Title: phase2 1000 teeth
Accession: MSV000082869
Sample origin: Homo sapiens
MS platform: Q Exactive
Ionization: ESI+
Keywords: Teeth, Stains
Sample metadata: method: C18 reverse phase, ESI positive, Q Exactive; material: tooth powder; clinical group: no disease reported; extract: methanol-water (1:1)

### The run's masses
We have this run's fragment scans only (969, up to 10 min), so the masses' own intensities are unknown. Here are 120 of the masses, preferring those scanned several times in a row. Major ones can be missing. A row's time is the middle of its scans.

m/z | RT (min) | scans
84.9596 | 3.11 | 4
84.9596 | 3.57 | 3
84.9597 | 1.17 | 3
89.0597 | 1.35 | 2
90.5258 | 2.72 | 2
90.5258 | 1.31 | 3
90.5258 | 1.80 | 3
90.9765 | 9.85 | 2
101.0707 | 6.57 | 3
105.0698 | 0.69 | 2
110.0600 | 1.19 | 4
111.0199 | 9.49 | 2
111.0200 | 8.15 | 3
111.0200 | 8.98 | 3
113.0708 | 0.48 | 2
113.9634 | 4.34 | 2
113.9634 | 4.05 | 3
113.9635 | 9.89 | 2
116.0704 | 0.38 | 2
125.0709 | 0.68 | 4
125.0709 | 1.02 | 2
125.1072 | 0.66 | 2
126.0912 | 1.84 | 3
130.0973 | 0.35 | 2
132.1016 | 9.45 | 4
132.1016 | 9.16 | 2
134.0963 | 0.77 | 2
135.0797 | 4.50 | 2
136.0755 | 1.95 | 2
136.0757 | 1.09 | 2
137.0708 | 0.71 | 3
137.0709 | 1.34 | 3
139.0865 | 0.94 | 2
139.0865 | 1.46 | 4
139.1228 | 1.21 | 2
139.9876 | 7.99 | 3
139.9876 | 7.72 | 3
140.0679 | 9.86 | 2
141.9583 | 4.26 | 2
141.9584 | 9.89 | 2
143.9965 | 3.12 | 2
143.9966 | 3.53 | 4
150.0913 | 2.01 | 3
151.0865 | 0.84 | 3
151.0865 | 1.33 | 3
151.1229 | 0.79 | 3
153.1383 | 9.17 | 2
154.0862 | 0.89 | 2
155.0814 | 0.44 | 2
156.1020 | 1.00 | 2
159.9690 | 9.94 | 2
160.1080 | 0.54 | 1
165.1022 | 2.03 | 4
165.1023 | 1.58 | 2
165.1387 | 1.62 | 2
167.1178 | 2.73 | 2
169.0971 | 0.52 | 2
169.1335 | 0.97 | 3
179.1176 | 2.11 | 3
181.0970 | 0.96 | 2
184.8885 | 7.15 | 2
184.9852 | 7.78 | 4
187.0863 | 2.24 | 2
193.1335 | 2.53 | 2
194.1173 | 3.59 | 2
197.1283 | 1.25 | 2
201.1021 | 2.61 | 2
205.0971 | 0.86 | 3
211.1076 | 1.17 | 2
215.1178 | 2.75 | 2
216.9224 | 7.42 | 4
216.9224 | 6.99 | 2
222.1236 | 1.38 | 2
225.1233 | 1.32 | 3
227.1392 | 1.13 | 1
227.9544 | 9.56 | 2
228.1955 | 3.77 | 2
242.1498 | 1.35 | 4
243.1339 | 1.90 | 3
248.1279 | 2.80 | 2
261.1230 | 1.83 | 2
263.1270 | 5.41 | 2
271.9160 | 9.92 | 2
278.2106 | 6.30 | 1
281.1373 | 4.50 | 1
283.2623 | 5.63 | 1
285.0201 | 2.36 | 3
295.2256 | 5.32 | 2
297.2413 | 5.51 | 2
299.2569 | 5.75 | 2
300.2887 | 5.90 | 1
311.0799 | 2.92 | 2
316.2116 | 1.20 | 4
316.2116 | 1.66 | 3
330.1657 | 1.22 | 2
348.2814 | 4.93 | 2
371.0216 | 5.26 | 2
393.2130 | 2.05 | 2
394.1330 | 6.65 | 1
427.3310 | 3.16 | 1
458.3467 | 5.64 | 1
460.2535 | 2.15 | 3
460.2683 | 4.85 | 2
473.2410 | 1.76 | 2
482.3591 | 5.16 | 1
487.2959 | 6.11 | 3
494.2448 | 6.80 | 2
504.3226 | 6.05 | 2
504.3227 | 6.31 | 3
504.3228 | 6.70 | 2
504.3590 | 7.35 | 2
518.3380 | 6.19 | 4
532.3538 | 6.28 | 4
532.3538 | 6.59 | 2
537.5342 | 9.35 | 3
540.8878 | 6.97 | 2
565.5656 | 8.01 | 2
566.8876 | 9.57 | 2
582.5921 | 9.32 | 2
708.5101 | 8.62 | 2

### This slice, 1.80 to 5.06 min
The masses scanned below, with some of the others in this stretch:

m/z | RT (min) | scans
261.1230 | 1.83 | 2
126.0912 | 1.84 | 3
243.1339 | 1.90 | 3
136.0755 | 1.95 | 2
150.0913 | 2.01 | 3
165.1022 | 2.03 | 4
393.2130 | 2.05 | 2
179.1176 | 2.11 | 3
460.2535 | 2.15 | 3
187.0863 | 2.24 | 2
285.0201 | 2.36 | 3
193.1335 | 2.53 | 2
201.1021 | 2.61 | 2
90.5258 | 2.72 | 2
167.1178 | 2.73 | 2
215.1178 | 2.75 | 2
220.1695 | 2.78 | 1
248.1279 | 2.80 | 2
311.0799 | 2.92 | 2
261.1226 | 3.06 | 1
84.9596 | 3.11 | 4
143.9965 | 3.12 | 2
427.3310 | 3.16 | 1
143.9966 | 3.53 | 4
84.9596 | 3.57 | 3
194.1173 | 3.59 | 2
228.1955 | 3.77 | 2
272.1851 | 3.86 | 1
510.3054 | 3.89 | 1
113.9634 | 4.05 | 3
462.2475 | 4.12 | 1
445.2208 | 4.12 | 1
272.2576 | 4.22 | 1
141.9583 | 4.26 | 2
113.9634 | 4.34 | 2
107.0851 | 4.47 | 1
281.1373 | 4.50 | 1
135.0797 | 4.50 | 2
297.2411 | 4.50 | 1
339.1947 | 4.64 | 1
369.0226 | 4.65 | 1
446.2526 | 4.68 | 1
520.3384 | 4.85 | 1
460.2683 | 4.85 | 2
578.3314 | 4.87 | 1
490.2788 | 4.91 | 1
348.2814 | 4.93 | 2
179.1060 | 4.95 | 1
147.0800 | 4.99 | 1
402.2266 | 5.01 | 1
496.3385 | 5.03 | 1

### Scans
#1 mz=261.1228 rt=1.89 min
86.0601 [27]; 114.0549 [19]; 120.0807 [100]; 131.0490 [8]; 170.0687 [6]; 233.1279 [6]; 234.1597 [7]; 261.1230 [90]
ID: [M+H]+ of C14H16N2O3. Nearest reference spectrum cyclo(Phe-4-Hyp), O=C1NC(Cc2ccccc2)C(=O)N2CC(O)CC12; the fit is partial, so an isomer is as likely. Alternative with the same formula: cyclo(-L-Phe-D-6-Hyp) (O=C1C(Cc2ccccc2)NC(=O)C2(O)CCCN12). Belongs to Organic acids and derivatives / Carboxylic acids and derivatives.
Peak formulas, by exact mass: 261.1230 C14H17N2O3+ (precursor); 233.1279 C13H17N2O2+; 131.0490 C9H7O+; 120.0807 C8H10N+; 114.0549 C5H8NO2+

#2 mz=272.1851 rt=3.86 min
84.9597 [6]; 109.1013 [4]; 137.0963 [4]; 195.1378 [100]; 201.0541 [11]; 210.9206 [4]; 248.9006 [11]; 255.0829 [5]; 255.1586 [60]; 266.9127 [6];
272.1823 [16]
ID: Likely formula C14H22O4 ([M+NH4]+, ion C14H26NO4+).
Peak formulas, by exact mass: 272.1823 C14H26NO4+ (precursor); 255.1586 C14H23O4+; 195.1378 C12H19O2+; 137.0963 C9H13O+; 109.1013 C8H13+

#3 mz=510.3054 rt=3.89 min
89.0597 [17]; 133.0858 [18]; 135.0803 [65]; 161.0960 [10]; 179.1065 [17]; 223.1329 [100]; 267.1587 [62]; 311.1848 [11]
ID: Likely formula C27H40O8 ([M+NH4]+, ion C27H44NO8+). Class: Benzene and substituted derivatives.
Peak formulas, by exact mass: 311.1848 C17H27O5+; 267.1587 C15H23O4+; 223.1329 C13H19O3+; 179.1065 C11H15O2+; 161.0960 C11H13O+; 135.0803 C9H11O+
Chance of each structure for C27H40O8 [M+NH4]+: CC(C)(c1ccc(OCCOCCOCCO)cc1)c1ccc(OCCOCCOCCO)cc1, p=0.25; CC(C)(c1ccc(OCCOCCO)cc1)c1ccc(OCCOCCOCCOCCO)cc1 (in silico), p=0.08; CCC(c1ccc(OCCOCCOCCO)cc1)c1ccc(OCCOCCOCCO)cc1, p=0.04; none of these, p=0.63

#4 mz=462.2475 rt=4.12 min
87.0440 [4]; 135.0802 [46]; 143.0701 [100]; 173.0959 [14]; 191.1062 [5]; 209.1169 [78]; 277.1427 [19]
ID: Likely formula C25H32O7 ([M+NH4]+, ion C25H36NO7+). Class: Benzene and substituted derivatives.
Peak formulas, by exact mass: 277.1427 C16H21O4+; 209.1169 C12H17O3+; 191.1062 C12H15O2+; 173.0959 C12H13O+; 143.0701 C7H11O3+; 135.0802 C9H11O+; 87.0440 C4H7O2+
Chance of each structure for C25H32O7 [M+NH4]+: C=C(C)C(=O)OCC(O)COc1ccc(C(C)(C)c2ccc(OCC(O)CO)cc2)cc1 (in silico), p=0.23; none of these, p=0.77

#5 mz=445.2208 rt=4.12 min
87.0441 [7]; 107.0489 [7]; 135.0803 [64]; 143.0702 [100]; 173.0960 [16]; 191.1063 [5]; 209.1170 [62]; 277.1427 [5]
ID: Appears at about the same time as scan 4, and together they fit one molecule, C25H32O7, as [M+NH4]+ there and [M+H]+ here. So this ion is probably C25H33O7+.
Peak formulas, by exact mass: 277.1427 C16H21O4+; 209.1170 C12H17O3+; 191.1063 C12H15O2+; 173.0960 C12H13O+; 143.0702 C7H11O3+; 135.0803 C9H11O+; 107.0489 C7H7O+; 87.0441 C4H7O2+
Chance of each structure for C25H32O7 [M+H]+: C=C(C)C(=O)OCC(O)COc1ccc(C(C)(C)c2ccc(OCC(O)CO)cc2)cc1 (in silico), p=0.19; CC=CC(=O)OCC(O)COc1ccc(C(C)(C)c2ccc(OCC(O)CO)cc2)cc1 (in silico), p=0.03; none of these, p=0.78

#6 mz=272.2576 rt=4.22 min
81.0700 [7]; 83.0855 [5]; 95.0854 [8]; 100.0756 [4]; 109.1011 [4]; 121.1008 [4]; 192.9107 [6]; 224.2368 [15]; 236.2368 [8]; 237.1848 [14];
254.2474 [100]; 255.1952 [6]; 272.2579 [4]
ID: Likely formula C16H33NO2 ([M+H]+, ion C16H34NO2+).
Peak formulas, by exact mass: 272.2579 C16H34NO2+ (precursor); 254.2474 C16H32NO+; 236.2368 C16H30N+; 224.2368 C15H30N+; 121.1008 C9H13+; 109.1011 C8H13+; 100.0756 C5H10NO+; 95.0854 C7H11+; 83.0855 C6H11+; 81.0700 C6H9+

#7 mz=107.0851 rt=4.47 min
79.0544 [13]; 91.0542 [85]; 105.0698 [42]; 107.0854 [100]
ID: Composition C8H11+; not identified further.
Peak formulas, by exact mass: 107.0854 C8H11+ (precursor); 91.0542 C7H7+; 79.0544 C6H7+
Chance of each structure for C8H12O [M+H-H2O]+: 2,5-dimethylcyclohexa-2,4-dien-1-ol, CC1=CC=C(C)C(O)C1, p=0.07; 1,5-dimethylcyclohexa-2,4-dien-1-ol, CC1=CC=CC(C)(O)C1, p=0.06; 1,4-dimethylcyclohexa-2,4-dien-1-ol, CC1=CCC(C)(O)C=C1, p=0.05; none of these, p=0.82

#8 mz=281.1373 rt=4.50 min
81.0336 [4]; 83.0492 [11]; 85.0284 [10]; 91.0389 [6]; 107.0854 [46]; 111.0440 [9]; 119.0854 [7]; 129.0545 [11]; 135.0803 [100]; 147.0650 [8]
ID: Composition C15H21O5+; not identified further.
Peak formulas, by exact mass: 147.0650 C6H11O4+; 135.0803 C9H11O+; 129.0545 C6H9O3+; 119.0854 C9H11+; 111.0440 C6H7O2+; 107.0854 C8H11+; 91.0389 C3H7O3+; 85.0284 C4H5O2+; 83.0492 C5H7O+; 81.0336 C5H5O+
Chance of each structure for C15H22O6 [M+H-H2O]+: Cc1ccc(C2OC(CO)C(O)C(C(O)CO)O2)cc1C, p=0.09; Cc1ccc(C2OCC(O)C(C(O)C(O)CO)O2)c(C)c1, p=0.05; none of these, p=0.86

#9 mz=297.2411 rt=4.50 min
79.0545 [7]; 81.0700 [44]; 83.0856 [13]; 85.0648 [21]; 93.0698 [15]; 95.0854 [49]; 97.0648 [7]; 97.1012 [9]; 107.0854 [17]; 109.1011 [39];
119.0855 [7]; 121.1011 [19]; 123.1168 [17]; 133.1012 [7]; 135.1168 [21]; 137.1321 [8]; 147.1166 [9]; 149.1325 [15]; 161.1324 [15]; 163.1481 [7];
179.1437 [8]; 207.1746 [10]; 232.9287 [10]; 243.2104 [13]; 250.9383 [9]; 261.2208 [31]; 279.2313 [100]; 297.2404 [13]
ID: Composition C18H33O3+; not identified further.
Peak formulas, by exact mass: 297.2404 C18H33O3+ (precursor); 279.2313 C18H31O2+; 261.2208 C18H29O+; 243.2104 C18H27+; 207.1746 C14H23O+; 179.1437 C12H19O+; 163.1481 C12H19+; 161.1324 C12H17+; 149.1325 C11H17+; 147.1166 C11H15+; 137.1321 C10H17+; 135.1168 C10H15+; 133.1012 C10H13+; 123.1168 C9H15+; 121.1011 C9H13+; 119.0855 C9H11+; 109.1011 C8H13+; 107.0854 C8H11+; 97.1012 C7H13+; 97.0648 C6H9O+; 95.0854 C7H11+; 93.0698 C7H9+; 85.0648 C5H9O+; 83.0856 C6H11+; 81.0700 C6H9+; 79.0545 C6H7+

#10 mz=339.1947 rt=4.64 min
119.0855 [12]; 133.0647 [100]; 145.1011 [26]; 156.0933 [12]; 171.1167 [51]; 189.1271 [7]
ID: Composition C22H27O3+; not identified further. Class: Benzene and substituted derivatives.
Peak formulas, by exact mass: 189.1271 C13H17O+; 171.1167 C13H15+; 156.0933 C12H12+•; 145.1011 C11H13+; 133.0647 C9H9O+; 119.0855 C9H11+

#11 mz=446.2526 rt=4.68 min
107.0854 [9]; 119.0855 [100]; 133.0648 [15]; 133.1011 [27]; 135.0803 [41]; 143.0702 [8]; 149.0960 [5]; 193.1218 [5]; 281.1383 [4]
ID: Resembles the [M+NH4]+ spectrum of Eplerenone (COC(=O)C1C=C2CC(=O)CCC2(C)C23OC2CC2(C)C(CCC24CCC(=O)O4)C13, m/z 432.2381); the precursor differs by +CH2. Likely C25H32O6, observed as [M+NH4]+. Probably one more CH2 (methylated form or homolog); the site is not known. The formula is firmer than the structure.
Peak formulas, by exact mass: 281.1383 C15H21O5+; 149.0960 C10H13O+; 143.0702 C7H11O3+; 135.0803 C9H11O+; 133.1011 C10H13+; 133.0648 C9H9O+; 119.0855 C9H11+; 107.0854 C8H11+

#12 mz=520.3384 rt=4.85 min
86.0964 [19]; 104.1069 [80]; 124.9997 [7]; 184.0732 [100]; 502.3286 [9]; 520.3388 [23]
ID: Level 3: LPC 18:2 | C26H50NO7P | [M+H]+. The chain is known only by its carbons and double bonds.
Peak formulas, by exact mass: 520.3388 C26H51NO7P+ (precursor); 502.3286 C26H49NO6P+; 184.0732 C5H15NO4P+; 124.9997 C2H6O4P+; 104.1069 C5H14NO+; 86.0964 C5H12N+

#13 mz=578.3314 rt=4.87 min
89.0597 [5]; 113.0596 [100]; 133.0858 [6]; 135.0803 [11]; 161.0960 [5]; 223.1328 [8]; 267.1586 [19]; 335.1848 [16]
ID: Likely formula C31H44O9 ([M+NH4]+, ion C31H48NO9+). Class: Benzene and substituted derivatives.
Peak formulas, by exact mass: 335.1848 C19H27O5+; 267.1586 C15H23O4+; 223.1328 C13H19O3+; 161.0960 C11H13O+; 135.0803 C9H11O+; 113.0596 C6H9O2+
Chance of each structure for C31H44O9 [M+NH4]+: C=C(C)C(=O)OCCOCCOc1ccc(C(C)(C)c2ccc(OCCOCCOCCOCCO)cc2)cc1 (in silico), p=0.19; none of these, p=0.81

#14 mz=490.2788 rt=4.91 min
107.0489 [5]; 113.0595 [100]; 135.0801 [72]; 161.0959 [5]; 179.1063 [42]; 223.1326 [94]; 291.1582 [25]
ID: Likely formula C27H36O7 ([M+NH4]+, ion C27H40NO7+). Class: Benzene and substituted derivatives.
Peak formulas, by exact mass: 291.1582 C17H23O4+; 223.1326 C13H19O3+; 179.1063 C11H15O2+; 161.0959 C11H13O+; 135.0801 C9H11O+; 113.0595 C6H9O2+; 107.0489 C7H7O+

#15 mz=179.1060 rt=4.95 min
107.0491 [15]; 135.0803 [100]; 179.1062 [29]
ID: Composition C11H15O2+; not identified further. Possibly formed in the source.
Peak formulas, by exact mass: 179.1062 C11H15O2+ (precursor); 135.0803 C9H11O+; 107.0491 C7H7O+

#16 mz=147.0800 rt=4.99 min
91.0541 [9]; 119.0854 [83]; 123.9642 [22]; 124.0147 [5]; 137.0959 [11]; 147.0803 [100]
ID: Composition C10H11O+; not identified further. Class: Benzene and substituted derivatives.
Peak formulas, by exact mass: 147.0803 C10H11O+ (precursor); 119.0854 C9H11+; 91.0541 C7H7+

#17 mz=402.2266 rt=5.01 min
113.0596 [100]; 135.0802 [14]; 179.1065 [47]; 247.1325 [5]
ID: Likely formula C23H28O5 ([M+NH4]+, ion C23H32NO5+). Class: Benzene and substituted derivatives.
Peak formulas, by exact mass: 247.1325 C15H19O3+; 179.1065 C11H15O2+; 135.0802 C9H11O+; 113.0596 C6H9O2+
Chance of each structure for C23H28O5 [M+NH4]+: C=C(C)C(=O)OCCOc1ccc(C(C)(C)c2ccc(OCCO)cc2)cc1 (in silico), p=0.20; none of these, p=0.80

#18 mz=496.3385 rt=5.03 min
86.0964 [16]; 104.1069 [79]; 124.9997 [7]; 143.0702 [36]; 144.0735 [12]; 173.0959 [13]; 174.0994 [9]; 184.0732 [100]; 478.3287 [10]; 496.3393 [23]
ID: [M+H]+ of LPC 16:0, C24H50NO7P (rule-based lipid annotation).
Peak formulas, by exact mass: 496.3393 C24H51NO7P+ (precursor); 478.3287 C24H49NO6P+; 184.0732 C5H15NO4P+; 173.0959 C12H13O+; 143.0702 C7H11O3+; 124.9997 C2H6O4P+; 104.1069 C5H14NO+; 86.0964 C5H12N+

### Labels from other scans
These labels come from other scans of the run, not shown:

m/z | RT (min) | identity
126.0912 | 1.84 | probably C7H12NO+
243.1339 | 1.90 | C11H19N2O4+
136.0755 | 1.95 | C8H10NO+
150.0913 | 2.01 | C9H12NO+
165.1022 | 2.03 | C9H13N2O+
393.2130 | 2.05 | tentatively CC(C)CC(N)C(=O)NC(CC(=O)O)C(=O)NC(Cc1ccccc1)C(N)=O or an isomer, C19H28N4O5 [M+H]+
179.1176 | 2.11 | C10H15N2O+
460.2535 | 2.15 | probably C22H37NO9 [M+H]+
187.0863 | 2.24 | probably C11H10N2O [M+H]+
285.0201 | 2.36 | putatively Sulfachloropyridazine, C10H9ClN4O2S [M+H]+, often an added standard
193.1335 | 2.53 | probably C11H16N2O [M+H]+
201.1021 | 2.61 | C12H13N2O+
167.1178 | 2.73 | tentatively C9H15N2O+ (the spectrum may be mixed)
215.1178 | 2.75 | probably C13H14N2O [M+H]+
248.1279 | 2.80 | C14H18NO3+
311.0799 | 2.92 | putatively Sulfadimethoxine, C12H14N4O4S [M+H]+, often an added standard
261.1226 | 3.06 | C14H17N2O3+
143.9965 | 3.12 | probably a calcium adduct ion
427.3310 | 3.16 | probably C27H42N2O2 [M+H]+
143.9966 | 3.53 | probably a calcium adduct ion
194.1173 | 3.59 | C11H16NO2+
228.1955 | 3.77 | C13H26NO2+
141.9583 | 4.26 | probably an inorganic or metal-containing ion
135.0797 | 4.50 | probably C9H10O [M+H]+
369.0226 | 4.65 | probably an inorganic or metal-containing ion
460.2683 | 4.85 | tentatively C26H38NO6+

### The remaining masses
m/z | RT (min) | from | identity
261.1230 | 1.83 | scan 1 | tentatively cyclo(Phe-4-Hyp) or an isomer, C14H16N2O3 [M+H]+
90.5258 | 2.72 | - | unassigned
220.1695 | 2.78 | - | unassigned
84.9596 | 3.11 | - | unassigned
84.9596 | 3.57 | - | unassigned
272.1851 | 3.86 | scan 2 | probably C14H22O4 [M+NH4]+
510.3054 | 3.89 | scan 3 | probably C27H40O8 [M+NH4]+
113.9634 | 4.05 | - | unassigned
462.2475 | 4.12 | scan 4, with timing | probably [M+NH4]+ of the molecule that gives 445.2208 (C25H32O7)
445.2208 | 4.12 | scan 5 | probably C25H32O7 [M+H]+
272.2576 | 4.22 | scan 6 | probably C16H33NO2 [M+H]+
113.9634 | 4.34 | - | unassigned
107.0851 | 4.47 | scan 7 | C8H11+
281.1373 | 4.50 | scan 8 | C15H21O5+
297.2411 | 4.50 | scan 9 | C18H33O3+
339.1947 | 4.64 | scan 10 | C22H27O3+
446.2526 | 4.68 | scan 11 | probably C25H32O6 [M+NH4]+, in a PEG-type series, so probably a contaminant
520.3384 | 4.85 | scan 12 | LPC 18:2, C26H50NO7P [M+H]+
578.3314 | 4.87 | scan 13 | probably C31H44O9 [M+NH4]+, in a PEG-type series, so probably a contaminant
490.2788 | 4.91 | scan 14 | probably C27H36O7 [M+NH4]+, in a PEG-type series, so probably a contaminant
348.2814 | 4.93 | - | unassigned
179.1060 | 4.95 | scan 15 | C11H15O2+
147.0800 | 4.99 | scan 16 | C10H11O+
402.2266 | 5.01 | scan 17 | probably C23H28O5 [M+NH4]+, in a PEG-type series, so probably a contaminant
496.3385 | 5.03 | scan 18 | LPC 16:0, C24H50NO7P [M+H]+

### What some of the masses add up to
- At 4.12 min, 2 masses probably come from one molecule, C25H32O7: 445.2208 [M+H]+ and 462.2475 [M+NH4]+.